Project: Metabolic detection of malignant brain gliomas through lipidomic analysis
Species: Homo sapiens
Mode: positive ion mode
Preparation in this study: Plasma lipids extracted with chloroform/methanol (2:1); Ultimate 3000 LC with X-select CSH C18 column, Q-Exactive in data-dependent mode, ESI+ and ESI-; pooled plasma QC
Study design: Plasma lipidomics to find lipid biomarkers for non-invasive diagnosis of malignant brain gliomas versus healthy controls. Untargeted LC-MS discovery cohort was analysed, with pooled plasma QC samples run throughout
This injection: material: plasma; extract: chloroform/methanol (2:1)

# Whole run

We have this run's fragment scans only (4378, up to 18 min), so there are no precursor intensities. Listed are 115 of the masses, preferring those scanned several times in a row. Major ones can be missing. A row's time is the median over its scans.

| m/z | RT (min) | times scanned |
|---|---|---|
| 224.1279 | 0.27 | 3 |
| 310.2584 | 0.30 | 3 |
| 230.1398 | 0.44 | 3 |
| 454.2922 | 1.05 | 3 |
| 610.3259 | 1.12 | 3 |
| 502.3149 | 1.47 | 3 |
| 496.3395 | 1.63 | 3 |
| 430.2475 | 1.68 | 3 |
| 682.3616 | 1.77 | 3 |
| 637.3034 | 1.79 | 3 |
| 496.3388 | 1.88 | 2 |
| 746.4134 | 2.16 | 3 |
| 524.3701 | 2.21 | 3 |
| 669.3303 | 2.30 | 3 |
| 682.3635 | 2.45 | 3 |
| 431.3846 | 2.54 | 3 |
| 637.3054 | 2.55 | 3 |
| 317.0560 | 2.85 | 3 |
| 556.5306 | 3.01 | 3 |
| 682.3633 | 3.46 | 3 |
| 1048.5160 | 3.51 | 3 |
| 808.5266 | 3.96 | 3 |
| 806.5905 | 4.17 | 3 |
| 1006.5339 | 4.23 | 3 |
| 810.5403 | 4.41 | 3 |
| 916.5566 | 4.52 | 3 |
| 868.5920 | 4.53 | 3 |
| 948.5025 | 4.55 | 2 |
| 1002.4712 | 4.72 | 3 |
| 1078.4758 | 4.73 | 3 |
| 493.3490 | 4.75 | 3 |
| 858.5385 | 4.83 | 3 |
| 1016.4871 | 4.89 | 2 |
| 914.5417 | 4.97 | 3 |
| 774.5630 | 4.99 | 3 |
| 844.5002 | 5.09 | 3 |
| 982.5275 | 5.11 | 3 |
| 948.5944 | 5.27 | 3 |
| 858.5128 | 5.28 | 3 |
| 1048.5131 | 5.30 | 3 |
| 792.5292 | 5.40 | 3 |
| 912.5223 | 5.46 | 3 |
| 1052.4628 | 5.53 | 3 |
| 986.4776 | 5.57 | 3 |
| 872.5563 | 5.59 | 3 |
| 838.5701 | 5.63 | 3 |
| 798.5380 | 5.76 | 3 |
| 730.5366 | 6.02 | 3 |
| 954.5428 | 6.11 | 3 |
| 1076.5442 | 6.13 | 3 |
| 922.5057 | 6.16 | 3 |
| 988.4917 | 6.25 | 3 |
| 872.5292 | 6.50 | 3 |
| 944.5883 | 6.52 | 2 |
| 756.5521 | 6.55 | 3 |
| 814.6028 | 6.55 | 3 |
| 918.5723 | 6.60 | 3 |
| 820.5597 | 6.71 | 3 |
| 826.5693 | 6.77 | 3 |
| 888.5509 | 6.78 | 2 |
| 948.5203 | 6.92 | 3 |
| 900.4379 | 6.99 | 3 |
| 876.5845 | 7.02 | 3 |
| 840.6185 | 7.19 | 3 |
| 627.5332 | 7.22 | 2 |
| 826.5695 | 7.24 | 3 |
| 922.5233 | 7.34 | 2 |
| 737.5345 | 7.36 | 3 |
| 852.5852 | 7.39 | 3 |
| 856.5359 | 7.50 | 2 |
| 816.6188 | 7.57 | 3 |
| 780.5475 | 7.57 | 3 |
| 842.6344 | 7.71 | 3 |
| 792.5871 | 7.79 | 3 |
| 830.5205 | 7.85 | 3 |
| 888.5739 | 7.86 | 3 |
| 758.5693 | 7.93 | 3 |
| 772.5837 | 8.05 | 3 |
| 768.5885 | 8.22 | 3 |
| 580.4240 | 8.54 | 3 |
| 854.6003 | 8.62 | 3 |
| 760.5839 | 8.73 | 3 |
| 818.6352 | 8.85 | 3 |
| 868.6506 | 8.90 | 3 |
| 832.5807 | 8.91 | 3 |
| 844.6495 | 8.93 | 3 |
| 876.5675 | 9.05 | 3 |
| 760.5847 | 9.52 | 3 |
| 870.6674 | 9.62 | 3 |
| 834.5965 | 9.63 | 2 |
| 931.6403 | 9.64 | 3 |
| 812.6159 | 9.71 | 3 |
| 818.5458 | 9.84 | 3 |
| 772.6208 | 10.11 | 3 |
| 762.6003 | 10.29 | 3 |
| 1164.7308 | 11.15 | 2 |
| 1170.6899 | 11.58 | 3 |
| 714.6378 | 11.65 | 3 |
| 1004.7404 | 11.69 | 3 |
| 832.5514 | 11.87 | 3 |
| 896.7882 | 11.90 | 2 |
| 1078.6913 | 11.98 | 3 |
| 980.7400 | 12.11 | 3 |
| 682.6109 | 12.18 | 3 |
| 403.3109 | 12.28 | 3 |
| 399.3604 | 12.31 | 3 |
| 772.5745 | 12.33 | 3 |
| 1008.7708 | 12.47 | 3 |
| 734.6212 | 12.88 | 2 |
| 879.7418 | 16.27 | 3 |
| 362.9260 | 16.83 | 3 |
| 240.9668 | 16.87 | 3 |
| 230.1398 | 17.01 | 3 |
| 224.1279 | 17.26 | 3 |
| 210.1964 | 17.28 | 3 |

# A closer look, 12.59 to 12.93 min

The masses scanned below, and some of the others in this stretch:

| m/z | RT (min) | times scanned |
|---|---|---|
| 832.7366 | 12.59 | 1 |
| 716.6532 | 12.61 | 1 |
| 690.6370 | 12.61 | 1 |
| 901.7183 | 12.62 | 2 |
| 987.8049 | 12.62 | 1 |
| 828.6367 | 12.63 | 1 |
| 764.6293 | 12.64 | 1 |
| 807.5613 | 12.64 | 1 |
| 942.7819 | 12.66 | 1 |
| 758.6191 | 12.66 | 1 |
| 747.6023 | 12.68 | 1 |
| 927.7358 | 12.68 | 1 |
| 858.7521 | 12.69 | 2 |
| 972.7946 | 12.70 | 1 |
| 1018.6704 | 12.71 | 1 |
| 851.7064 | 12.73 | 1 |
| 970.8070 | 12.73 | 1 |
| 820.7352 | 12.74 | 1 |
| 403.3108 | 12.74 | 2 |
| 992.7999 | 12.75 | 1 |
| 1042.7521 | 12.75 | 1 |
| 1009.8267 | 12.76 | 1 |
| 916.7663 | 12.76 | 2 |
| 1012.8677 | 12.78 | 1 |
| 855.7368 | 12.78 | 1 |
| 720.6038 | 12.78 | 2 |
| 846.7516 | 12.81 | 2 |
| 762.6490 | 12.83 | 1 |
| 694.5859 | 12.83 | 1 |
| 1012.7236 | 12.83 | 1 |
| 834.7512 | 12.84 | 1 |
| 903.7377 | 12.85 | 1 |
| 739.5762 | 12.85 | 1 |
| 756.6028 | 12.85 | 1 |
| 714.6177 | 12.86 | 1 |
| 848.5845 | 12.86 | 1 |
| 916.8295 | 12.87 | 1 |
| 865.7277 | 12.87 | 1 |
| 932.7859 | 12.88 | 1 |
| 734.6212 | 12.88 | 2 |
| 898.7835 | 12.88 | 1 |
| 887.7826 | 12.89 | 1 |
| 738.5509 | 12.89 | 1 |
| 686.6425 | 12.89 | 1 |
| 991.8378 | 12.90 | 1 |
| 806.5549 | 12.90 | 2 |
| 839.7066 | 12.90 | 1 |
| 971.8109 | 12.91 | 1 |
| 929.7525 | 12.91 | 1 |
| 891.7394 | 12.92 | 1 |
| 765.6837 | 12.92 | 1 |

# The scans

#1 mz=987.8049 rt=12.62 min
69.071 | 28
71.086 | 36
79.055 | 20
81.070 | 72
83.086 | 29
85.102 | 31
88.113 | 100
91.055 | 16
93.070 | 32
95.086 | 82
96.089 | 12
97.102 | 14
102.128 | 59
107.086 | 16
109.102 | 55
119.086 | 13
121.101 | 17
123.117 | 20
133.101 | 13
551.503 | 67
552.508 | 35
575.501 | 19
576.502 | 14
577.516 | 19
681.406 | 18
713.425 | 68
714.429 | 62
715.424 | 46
By mass alone: 133.101 C10H13+, 123.117 C9H15+, 121.101 C9H13+, 119.086 C9H11+, 109.102 C8H13+, 107.086 C8H11+, 102.128 C6H16N+, 97.102 C7H13+, 95.086 C7H11+, 93.070 C7H9+, 91.055 C7H7+, 88.113 C5H14N+, 85.102 C6H13+, 83.086 C6H11+, 81.070 C6H9+, 79.055 C6H7+, 71.086 C5H11+, 69.071 C5H9+. Often a marker: 91.055 (benzyl or tropylium); isomers are possible.

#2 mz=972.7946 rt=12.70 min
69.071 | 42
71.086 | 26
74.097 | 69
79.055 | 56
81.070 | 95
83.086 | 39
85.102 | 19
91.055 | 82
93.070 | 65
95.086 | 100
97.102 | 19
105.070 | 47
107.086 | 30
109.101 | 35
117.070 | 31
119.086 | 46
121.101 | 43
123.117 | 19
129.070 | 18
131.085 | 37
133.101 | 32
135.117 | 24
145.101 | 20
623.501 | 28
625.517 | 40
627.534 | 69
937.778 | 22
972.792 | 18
Ion formula C63H106NO6+; adduct and structure open. Class: Glycerolipids.
Annotated peaks:
- m/z 69.071 C5H9+
- m/z 71.086 C5H11+
- m/z 79.055 C6H7+
- m/z 81.070 C6H9+
- m/z 83.086 C6H11+
- m/z 85.102 C6H13+
- m/z 91.055 C7H7+
- m/z 93.070 C7H9+
- m/z 95.086 C7H11+
- m/z 97.102 C7H13+
- m/z 105.070 C8H9+
- m/z 107.086 C8H11+
- m/z 109.101 C8H13+
- m/z 117.070 C9H9+
- m/z 119.086 C9H11+
- m/z 121.101 C9H13+
- m/z 123.117 C9H15+
- m/z 129.070 C10H9+
- m/z 131.085 C10H11+
- m/z 133.101 C10H13+
- m/z 135.117 C10H15+
- m/z 145.101 C11H13+
- m/z 623.501 C41H67O4+
- m/z 625.517 C41H69O4+
- m/z 627.534 C41H71O4+

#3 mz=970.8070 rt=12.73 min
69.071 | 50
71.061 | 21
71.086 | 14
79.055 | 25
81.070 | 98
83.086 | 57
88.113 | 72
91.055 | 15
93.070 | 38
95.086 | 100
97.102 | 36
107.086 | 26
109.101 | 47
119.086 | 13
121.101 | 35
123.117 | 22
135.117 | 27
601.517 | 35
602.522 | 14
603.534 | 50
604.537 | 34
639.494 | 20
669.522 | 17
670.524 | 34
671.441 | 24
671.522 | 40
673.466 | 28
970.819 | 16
By mass alone: 135.117 C10H15+, 123.117 C9H15+, 121.101 C9H13+, 119.086 C9H11+, 109.101 C8H13+, 107.086 C8H11+, 97.102 C7H13+, 95.086 C7H11+, 93.070 C7H9+, 91.055 C7H7+, 88.113 C5H14N+, 83.086 C6H11+, 81.070 C6H9+, 79.055 C6H7+, 71.086 C5H11+, 71.061 C3H7N2+, 69.071 C5H9+.

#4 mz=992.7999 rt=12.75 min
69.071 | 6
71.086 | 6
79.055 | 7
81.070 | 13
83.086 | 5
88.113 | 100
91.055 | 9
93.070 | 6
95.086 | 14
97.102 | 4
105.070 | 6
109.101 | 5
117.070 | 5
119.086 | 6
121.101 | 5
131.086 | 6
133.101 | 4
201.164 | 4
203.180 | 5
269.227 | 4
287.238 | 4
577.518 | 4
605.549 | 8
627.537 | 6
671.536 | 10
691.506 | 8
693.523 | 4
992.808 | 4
By mass alone: 131.086 C10H11+, 119.086 C9H11+, 109.101 C8H13+, 105.070 C8H9+, 95.086 C7H11+, 93.070 C7H9+, 91.055 C7H7+, 88.113 C5H14N+, 83.086 C6H11+, 81.070 C6H9+, 79.055 C6H7+, 71.086 C5H11+, 69.071 C5H9+.

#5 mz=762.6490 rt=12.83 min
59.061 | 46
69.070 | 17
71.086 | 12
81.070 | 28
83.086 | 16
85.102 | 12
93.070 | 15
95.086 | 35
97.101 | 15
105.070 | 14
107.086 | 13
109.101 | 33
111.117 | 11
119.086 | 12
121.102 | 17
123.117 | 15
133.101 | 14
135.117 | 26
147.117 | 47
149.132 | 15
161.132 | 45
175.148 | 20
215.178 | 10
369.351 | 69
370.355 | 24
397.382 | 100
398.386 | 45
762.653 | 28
By mass alone: 161.132 C12H17+, 149.132 C11H17+, 147.117 C11H15+, 135.117 C10H15+, 133.101 C10H13+, 123.117 C9H15+, 121.102 C9H13+, 119.086 C9H11+, 111.117 C8H15+, 109.101 C8H13+, 107.086 C8H11+, 105.070 C8H9+, 97.101 C7H13+, 95.086 C7H11+, 93.070 C7H9+, 85.102 C6H13+, 83.086 C6H11+, 81.070 C6H9+, 71.086 C5H11+, 69.070 C5H9+, 59.061 C2H7N2+.

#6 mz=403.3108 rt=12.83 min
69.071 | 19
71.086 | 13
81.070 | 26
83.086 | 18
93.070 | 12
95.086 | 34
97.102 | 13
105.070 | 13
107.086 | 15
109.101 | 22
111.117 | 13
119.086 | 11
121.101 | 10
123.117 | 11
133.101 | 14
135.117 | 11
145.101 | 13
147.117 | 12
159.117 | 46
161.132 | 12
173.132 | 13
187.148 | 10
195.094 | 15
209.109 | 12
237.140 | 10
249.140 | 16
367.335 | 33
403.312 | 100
Candidate ion formulas, none certain: C27H44Cl+, score 0.10. Precursor loses HCl to 367.335. By mass alone: 173.132 C13H17+, 161.132 C12H17+, 159.117 C12H15+, 147.117 C11H15+, 145.101 C11H13+, 135.117 C10H15+, 133.101 C10H13+, 123.117 C9H15+, 121.101 C9H13+, 119.086 C9H11+, 111.117 C8H15+, 109.101 C8H13+, 107.086 C8H11+, 105.070 C8H9+, 97.102 C7H13+, 95.086 C7H11+, 93.070 C7H9+, 83.086 C6H11+, 81.070 C6H9+, 71.086 C5H11+, 69.071 C5H9+.

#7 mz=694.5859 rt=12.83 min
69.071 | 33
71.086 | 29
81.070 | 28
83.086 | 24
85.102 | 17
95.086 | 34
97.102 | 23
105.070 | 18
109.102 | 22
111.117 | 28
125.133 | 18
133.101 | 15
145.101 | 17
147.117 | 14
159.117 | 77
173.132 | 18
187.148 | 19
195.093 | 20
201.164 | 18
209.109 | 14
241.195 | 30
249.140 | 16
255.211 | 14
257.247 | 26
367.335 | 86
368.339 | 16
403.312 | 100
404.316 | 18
C43H81ClNO3+; most likely C43H77ClO3 as [M+NH4]+. No structure assigned. Class: Steroids and steroid derivatives.
Annotated peaks:
- m/z 69.071 C5H9+
- m/z 71.086 C5H11+
- m/z 81.070 C6H9+
- m/z 83.086 C6H11+
- m/z 85.102 C6H13+
- m/z 95.086 C7H11+
- m/z 97.102 C7H13+
- m/z 105.070 C8H9+
- m/z 109.102 C8H13+
- m/z 111.117 C8H15+
- m/z 125.133 C9H17+
- m/z 133.101 C10H13+
- m/z 145.101 C11H13+
- m/z 147.117 C11H15+
- m/z 159.117 C12H15+
- m/z 173.132 C13H17+
- m/z 187.148 C14H19+
- m/z 195.093 C12H16Cl+
- m/z 201.164 C15H21+
- m/z 209.109 C13H18Cl+
- m/z 241.195 C18H25+
- m/z 249.140 C16H22Cl+
- m/z 255.211 C19H27+
- m/z 257.247 C16H33O2+
- m/z 367.335 C27H43+
Ranked candidates for C43H77ClO3 [M+NH4]+:
- CCCCCCCCCCCCCCCC(=O)OC1CCC2(C)C3CCC4(C)C(C(C)CCCC(C)C)CCC4C3CC(Cl)C2(O)C1 (in silico): 0.11
- CCCCCCCCCCCCCCCC(=O)OC1CC2C3CCC(C(C)CCCC(C)C)C3(C)CCC2C2(C)CCC(Cl)CC12O (in silico): 0.04
- something else: 0.85

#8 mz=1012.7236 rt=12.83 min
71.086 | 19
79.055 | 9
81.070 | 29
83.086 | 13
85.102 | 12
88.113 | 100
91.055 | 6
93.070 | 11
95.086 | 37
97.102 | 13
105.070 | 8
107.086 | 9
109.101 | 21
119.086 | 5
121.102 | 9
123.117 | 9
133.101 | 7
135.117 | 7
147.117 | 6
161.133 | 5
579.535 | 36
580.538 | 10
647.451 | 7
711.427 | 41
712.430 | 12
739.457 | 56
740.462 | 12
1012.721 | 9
By mass alone: 161.133 C12H17+, 147.117 C11H15+, 135.117 C10H15+, 133.101 C10H13+, 123.117 C9H15+, 121.102 C9H13+, 109.101 C8H13+, 107.086 C8H11+, 105.070 C8H9+, 97.102 C7H13+, 95.086 C7H11+, 93.070 C7H9+, 91.055 C7H7+, 88.113 C5H14N+, 85.102 C6H13+, 83.086 C6H11+, 81.070 C6H9+, 79.055 C6H7+, 71.086 C5H11+.

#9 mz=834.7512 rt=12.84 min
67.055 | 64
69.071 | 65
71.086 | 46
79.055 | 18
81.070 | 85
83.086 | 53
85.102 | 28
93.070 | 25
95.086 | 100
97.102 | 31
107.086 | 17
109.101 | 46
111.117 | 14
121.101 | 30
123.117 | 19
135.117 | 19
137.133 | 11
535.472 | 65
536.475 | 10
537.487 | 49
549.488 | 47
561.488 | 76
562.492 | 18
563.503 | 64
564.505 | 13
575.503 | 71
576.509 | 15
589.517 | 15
[M+NH4]+ of TG 49:2, C52H96O6 (rule-based lipid annotation).
Annotated peaks:
- m/z 67.055 C5H7+
- m/z 69.071 C5H9+
- m/z 71.086 C5H11+
- m/z 79.055 C6H7+
- m/z 81.070 C6H9+
- m/z 83.086 C6H11+
- m/z 85.102 C6H13+
- m/z 93.070 C7H9+
- m/z 95.086 C7H11+
- m/z 97.102 C7H13+
- m/z 107.086 C8H11+
- m/z 109.101 C8H13+
- m/z 111.117 C8H15+
- m/z 121.101 C9H13+
- m/z 123.117 C9H15+
- m/z 135.117 C10H15+
- m/z 137.133 C10H17+
- m/z 535.472 C34H63O4+
- m/z 537.487 C34H65O4+
- m/z 549.488 C35H65O4+
- m/z 561.488 C36H65O4+
- m/z 563.503 C36H67O4+
- m/z 575.503 C37H67O4+

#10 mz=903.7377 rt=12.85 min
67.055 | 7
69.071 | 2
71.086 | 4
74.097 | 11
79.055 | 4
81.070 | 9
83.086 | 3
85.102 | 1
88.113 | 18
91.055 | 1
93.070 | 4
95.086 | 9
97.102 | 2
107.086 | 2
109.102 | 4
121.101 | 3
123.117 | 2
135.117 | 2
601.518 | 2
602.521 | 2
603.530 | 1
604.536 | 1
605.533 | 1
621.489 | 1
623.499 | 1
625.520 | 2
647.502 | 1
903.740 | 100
Ion formula probably C57H100NaO6+.
Annotated peaks:
- m/z 67.055 C5H7+
- m/z 69.071 C5H9+
- m/z 71.086 C5H11+
- m/z 79.055 C6H7+
- m/z 81.070 C6H9+
- m/z 83.086 C6H11+
- m/z 85.102 C6H13+
- m/z 91.055 C7H7+
- m/z 93.070 C7H9+
- m/z 95.086 C7H11+
- m/z 97.102 C7H13+
- m/z 107.086 C8H11+
- m/z 109.102 C8H13+
- m/z 121.101 C9H13+
- m/z 123.117 C9H15+
- m/z 135.117 C10H15+
- m/z 605.533 C42H69O2+
- m/z 623.499 C39H68NaO4+
- m/z 647.502 C41H68NaO4+
- m/z 903.740 C57H100NaO6+ precursor

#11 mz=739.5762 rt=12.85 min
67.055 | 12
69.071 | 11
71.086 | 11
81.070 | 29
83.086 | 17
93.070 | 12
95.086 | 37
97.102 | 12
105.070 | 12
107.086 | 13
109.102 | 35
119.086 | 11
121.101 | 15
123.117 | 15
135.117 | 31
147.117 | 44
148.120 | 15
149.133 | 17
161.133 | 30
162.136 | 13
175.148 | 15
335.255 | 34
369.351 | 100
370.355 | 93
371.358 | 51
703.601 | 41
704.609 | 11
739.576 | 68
Precursor loses HCl to 703.601. By mass alone: 161.133 C12H17+, 149.133 C11H17+, 147.117 C11H15+, 135.117 C10H15+, 123.117 C9H15+, 121.101 C9H13+, 119.086 C9H11+, 109.102 C8H13+, 107.086 C8H11+, 105.070 C8H9+, 97.102 C7H13+, 95.086 C7H11+, 93.070 C7H9+, 83.086 C6H11+, 81.070 C6H9+, 71.086 C5H11+, 69.071 C5H9+, 67.055 C5H7+.

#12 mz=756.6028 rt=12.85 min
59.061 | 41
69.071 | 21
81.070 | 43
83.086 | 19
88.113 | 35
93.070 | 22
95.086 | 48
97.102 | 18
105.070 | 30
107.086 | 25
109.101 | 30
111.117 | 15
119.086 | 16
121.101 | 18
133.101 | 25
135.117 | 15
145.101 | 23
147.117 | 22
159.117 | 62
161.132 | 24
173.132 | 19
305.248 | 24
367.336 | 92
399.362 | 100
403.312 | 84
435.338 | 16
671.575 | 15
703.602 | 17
Ion formula probably C49H83KNO2+. Another ion of the same compound would help confirm this.
Annotated peaks:
- m/z 69.071 C5H9+
- m/z 81.070 C6H9+
- m/z 83.086 C6H11+
- m/z 88.113 C5H14N+
- m/z 93.070 C7H9+
- m/z 95.086 C7H11+
- m/z 97.102 C7H13+
- m/z 105.070 C8H9+
- m/z 107.086 C8H11+
- m/z 109.101 C8H13+
- m/z 111.117 C8H15+
- m/z 119.086 C9H11+
- m/z 121.101 C9H13+
- m/z 133.101 C10H13+
- m/z 135.117 C10H15+
- m/z 145.101 C11H13+
- m/z 147.117 C11H15+
- m/z 159.117 C12H15+
- m/z 161.132 C12H17+
- m/z 173.132 C13H17+
- m/z 305.248 C20H33O2+
- m/z 367.336 C27H43+
- m/z 399.362 C28H47O+
- m/z 435.338 C29H48K+
- m/z 671.575 C47H75O2+
- m/z 703.602 C46H82KNO+•

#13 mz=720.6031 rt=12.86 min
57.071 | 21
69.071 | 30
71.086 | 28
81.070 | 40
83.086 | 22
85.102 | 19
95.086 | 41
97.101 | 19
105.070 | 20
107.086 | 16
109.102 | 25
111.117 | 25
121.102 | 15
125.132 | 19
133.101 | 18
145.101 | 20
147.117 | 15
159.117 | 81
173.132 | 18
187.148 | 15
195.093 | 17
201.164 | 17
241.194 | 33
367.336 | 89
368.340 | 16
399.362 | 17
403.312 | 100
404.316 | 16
Candidate ion formulas, none certain: C44H83NO4P+, score 0.19. By mass alone: 159.117 C12H15+, 147.117 C11H15+, 145.101 C11H13+, 133.101 C10H13+, 125.132 C9H17+, 121.102 C9H13+, 111.117 C8H15+, 109.102 C8H13+, 107.086 C8H11+, 105.070 C8H9+, 97.101 C7H13+, 95.086 C7H11+, 85.102 C6H13+, 83.086 C6H11+, 81.070 C6H9+, 71.086 C5H11+, 69.071 C5H9+, 57.071 C4H9+.

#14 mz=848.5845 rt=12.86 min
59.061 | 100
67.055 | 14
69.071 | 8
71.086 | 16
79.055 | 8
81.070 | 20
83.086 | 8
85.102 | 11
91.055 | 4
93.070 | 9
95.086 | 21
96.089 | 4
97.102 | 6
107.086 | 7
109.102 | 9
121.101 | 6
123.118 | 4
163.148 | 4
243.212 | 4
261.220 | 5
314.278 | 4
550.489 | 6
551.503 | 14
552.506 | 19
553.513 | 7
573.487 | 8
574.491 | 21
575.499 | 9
By mass alone: 121.101 C9H13+, 109.102 C8H13+, 107.086 C8H11+, 97.102 C7H13+, 95.086 C7H11+, 93.070 C7H9+, 85.102 C6H13+, 83.086 C6H11+, 81.070 C6H9+, 79.055 C6H7+, 71.086 C5H11+, 69.071 C5H9+, 67.055 C5H7+, 59.061 C2H7N2+.

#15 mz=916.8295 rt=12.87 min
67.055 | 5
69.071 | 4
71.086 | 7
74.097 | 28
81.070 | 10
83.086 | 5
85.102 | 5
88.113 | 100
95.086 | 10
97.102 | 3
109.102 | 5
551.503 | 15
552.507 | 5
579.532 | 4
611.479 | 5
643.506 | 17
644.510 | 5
By mass alone: 109.102 C8H13+, 95.086 C7H11+, 88.113 C5H14N+, 85.102 C6H13+, 81.070 C6H9+, 74.097 C4H12N+, 71.086 C5H11+, 67.055 C5H7+.

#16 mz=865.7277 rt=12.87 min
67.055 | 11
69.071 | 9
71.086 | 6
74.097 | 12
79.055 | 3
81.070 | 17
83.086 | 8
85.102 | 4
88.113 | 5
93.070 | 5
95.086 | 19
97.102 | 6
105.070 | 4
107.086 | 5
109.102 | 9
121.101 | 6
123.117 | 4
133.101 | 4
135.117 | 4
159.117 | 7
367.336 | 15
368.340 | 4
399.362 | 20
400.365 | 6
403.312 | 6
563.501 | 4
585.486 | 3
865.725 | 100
C54H98NaO6+; most likely C54H98O6 as [M+Na]+. No structure assigned. A better scan would help confirm this.
Annotated peaks:
- m/z 67.055 C5H7+
- m/z 69.071 C5H9+
- m/z 71.086 C5H11+
- m/z 79.055 C6H7+
- m/z 81.070 C6H9+
- m/z 83.086 C6H11+
- m/z 85.102 C6H13+
- m/z 93.070 C7H9+
- m/z 95.086 C7H11+
- m/z 97.102 C7H13+
- m/z 105.070 C8H9+
- m/z 107.086 C8H11+
- m/z 109.102 C8H13+
- m/z 121.101 C9H13+
- m/z 123.117 C9H15+
- m/z 133.101 C10H13+
- m/z 135.117 C10H15+
- m/z 159.117 C12H15+
- m/z 563.501 C34H68NaO4+
- m/z 865.725 C54H98NaO6+ precursor

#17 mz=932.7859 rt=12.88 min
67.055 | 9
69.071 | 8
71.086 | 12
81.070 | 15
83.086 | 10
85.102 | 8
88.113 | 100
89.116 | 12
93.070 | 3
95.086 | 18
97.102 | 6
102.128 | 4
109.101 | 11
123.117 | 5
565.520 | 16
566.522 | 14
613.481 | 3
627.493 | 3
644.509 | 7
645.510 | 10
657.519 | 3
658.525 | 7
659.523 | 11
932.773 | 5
By mass alone: 123.117 C9H15+, 109.101 C8H13+, 97.102 C7H13+, 95.086 C7H11+, 88.113 C5H14N+, 85.102 C6H13+, 83.086 C6H11+, 81.070 C6H9+, 71.086 C5H11+, 69.071 C5H9+, 67.055 C5H7+.

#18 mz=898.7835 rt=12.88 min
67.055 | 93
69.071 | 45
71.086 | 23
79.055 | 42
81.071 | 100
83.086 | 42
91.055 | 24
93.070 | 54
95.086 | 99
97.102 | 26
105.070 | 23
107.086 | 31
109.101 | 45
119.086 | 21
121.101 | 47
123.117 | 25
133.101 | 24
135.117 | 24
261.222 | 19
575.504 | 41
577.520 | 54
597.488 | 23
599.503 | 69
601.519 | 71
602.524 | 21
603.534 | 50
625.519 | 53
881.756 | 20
Level 3: TG 54:5 | C57H100O6 | [M+NH4]+.
Annotated peaks:
- m/z 67.055 C5H7+
- m/z 69.071 C5H9+
- m/z 71.086 C5H11+
- m/z 79.055 C6H7+
- m/z 81.071 C6H9+
- m/z 83.086 C6H11+
- m/z 91.055 C7H7+
- m/z 93.070 C7H9+
- m/z 95.086 C7H11+
- m/z 97.102 C7H13+
- m/z 105.070 C8H9+
- m/z 107.086 C8H11+
- m/z 109.101 C8H13+
- m/z 119.086 C9H11+
- m/z 121.101 C9H13+
- m/z 123.117 C9H15+
- m/z 133.101 C10H13+
- m/z 135.117 C10H15+
- m/z 261.222 C18H29O+
- m/z 575.504 C37H67O4+
- m/z 577.520 C37H69O4+
- m/z 597.488 C39H65O4+
- m/z 599.503 C39H67O4+
- m/z 601.519 C39H69O4+
- m/z 603.534 C39H71O4+
- m/z 625.519 C41H69O4+
- m/z 881.756 C57H101O6+ loss of NH3

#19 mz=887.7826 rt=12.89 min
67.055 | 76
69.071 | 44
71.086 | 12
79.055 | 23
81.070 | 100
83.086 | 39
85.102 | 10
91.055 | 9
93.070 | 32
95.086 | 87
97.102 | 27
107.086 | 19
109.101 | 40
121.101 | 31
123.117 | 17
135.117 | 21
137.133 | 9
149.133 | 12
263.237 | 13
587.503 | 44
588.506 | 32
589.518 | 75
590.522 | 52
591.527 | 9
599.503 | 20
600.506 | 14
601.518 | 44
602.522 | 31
Ion formula probably C56H104NO6+.

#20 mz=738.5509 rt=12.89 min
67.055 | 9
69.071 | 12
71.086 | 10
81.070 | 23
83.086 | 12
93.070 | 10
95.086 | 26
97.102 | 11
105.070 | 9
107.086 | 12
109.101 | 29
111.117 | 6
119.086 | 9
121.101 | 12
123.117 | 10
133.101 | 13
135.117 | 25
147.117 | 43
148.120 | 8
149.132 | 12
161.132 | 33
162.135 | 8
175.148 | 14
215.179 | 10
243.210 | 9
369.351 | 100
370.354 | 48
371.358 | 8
By mass alone: 161.132 C12H17+, 149.132 C11H17+, 147.117 C11H15+, 135.117 C10H15+, 133.101 C10H13+, 123.117 C9H15+, 121.101 C9H13+, 119.086 C9H11+, 111.117 C8H15+, 109.101 C8H13+, 107.086 C8H11+, 105.070 C8H9+, 97.102 C7H13+, 95.086 C7H11+, 93.070 C7H9+, 83.086 C6H11+, 81.070 C6H9+, 71.086 C5H11+, 69.071 C5H9+, 67.055 C5H7+.

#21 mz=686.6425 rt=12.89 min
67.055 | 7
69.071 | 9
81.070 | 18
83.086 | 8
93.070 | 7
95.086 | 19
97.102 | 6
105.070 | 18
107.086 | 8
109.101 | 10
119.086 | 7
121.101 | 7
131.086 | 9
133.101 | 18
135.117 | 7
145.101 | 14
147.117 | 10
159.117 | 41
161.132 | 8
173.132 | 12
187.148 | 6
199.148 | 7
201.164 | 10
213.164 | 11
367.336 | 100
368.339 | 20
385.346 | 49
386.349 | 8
[M+NH4]+ of C45H80O3; a weak lead is CCCCCCCCCCCCCCCCCC(=O)OC1CCC2(C)C3CCC4(C)C(C(C)CCCC(C)C)CCC4C3CC3OC32C1 or something close to it. Class: Steroids and steroid derivatives.
Annotated peaks:
- m/z 67.055 C5H7+
- m/z 69.071 C5H9+
- m/z 81.070 C6H9+
- m/z 83.086 C6H11+
- m/z 93.070 C7H9+
- m/z 95.086 C7H11+
- m/z 97.102 C7H13+
- m/z 105.070 C8H9+
- m/z 107.086 C8H11+
- m/z 109.101 C8H13+
- m/z 119.086 C9H11+
- m/z 121.101 C9H13+
- m/z 131.086 C10H11+
- m/z 133.101 C10H13+
- m/z 135.117 C10H15+
- m/z 145.101 C11H13+
- m/z 147.117 C11H15+
- m/z 159.117 C12H15+
- m/z 161.132 C12H17+
- m/z 173.132 C13H17+
- m/z 187.148 C14H19+
- m/z 199.148 C15H19+
- m/z 201.164 C15H21+
- m/z 213.164 C16H21+
- m/z 367.336 C27H43+
- m/z 385.346 C27H45O+
Ranked candidates for C45H80O3 [M+NH4]+:
- CCCCCCCCCCCCCCCCCC(=O)OC1CCC2(C)C3CCC4(C)C(C(C)CCCC(C)C)CCC4C3CC3OC32C1: 0.19
- CCCCCCCCCCCCCCCCCC(=O)OC1CC(O)CC2=CCC3C4CCC(C(C)CCCC(C)C)C4(C)CCC3C21C: 0.08
- CCCCCCCCCCCCCCCCCC(=O)OC1CCC2(C)C(=CC(O)C3C2CCC2(C)C(C(C)CCCC(C)C)CCC32)C1: 0.05
- something else: 0.68

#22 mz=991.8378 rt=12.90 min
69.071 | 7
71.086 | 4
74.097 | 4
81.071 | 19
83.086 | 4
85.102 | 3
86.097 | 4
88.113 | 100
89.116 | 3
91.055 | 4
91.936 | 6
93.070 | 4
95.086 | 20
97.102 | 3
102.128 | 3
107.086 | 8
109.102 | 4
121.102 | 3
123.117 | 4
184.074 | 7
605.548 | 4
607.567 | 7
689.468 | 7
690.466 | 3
Ion formula C63H111N2O6+; adduct and structure open. Another ion of the same compound would help confirm this.
Annotated peaks:
- m/z 69.071 C5H9+
- m/z 71.086 C5H11+
- m/z 74.097 C4H12N+
- m/z 81.071 C6H9+
- m/z 83.086 C6H11+
- m/z 86.097 C5H12N+
- m/z 88.113 C5H14N+
- m/z 91.055 C7H7+
- m/z 93.070 C7H9+
- m/z 95.086 C7H11+
- m/z 107.086 C8H11+
- m/z 109.102 C8H13+
- m/z 123.117 C9H15+
- m/z 605.548 C34H73N2O6+
- m/z 607.567 C39H75O4+

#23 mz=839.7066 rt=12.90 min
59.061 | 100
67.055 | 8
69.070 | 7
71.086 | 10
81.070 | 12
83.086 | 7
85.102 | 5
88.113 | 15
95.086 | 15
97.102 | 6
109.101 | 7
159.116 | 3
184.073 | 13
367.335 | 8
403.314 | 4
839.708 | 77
Elutes with scan 9, and together they fit one molecule, C52H96O6, as [M+NH4]+ there and [M+Na]+ here. That would make the ion C52H96NaO6+.

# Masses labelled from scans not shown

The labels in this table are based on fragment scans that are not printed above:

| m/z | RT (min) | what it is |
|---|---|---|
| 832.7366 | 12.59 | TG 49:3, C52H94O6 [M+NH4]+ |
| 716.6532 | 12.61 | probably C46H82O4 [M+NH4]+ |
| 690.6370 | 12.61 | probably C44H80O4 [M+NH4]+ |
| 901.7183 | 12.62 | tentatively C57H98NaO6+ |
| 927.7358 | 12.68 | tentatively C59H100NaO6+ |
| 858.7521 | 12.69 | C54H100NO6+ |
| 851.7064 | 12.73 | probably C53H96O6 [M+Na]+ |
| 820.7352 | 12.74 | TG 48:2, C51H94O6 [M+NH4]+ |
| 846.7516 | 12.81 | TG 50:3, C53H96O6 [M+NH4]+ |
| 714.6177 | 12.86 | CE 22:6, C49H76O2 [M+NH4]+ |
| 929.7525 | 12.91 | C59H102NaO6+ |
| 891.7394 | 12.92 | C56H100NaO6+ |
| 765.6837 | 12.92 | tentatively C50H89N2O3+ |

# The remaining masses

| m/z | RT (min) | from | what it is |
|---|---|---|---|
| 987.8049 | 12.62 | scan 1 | no label |
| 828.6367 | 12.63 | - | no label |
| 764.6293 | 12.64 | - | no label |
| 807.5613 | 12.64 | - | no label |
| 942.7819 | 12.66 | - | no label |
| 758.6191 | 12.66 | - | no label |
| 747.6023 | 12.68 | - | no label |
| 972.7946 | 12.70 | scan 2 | C63H106NO6+ |
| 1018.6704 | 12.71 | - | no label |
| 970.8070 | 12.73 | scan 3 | no label |
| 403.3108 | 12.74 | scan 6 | no label |
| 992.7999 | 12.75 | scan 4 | no label |
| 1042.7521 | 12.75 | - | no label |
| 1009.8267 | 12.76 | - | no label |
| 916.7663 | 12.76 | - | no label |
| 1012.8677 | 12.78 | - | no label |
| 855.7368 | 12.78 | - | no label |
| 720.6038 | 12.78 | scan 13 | no label |
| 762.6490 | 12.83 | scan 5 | no label |
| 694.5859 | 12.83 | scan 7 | probably C43H77ClO3 [M+NH4]+ |
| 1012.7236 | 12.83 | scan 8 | no label |
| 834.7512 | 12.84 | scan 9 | TG 49:2, C52H96O6 [M+NH4]+ |
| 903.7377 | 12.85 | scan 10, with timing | probably [M+Na]+ of the molecule that gives 898.7835 (TG 54:5) |
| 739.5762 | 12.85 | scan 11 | no label |
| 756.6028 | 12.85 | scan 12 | tentatively C49H83KNO2+ |
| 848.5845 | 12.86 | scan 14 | no label |
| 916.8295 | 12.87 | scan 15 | no label |
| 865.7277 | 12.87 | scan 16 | probably C54H98O6 [M+Na]+ |
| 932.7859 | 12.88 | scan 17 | no label |
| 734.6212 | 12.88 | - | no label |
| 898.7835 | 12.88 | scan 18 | TG 54:5, C57H100O6 [M+NH4]+ |
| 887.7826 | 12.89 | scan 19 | perhaps an isotope peak of C56H104NO6+ |
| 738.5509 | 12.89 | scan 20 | no label |
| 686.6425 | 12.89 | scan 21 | tentatively CCCCCCCCCCCCCCCCCC(=O)OC1CCC2(C)C3CCC4(C)C(C(C)CCCC(C)C)CCC4C3CC3OC32C1 or an isomer, C45H80O3 [M+NH4]+ |
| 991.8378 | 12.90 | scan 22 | probably C63H111N2O6+ |
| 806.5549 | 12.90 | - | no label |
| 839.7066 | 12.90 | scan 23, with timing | probably [M+Na]+ of the molecule that gives 834.7512 (TG 49:2) |
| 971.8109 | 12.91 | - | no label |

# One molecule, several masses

- At 12.84 min, 2 masses probably come from one molecule, TG 49:2 (C52H96O6): 834.7512 [M+NH4]+ and 839.7066 [M+Na]+.
- At 12.88 min, 2 masses probably come from one molecule, TG 54:5 (C57H100O6): 898.7835 [M+NH4]+ and 903.7377 [M+Na]+.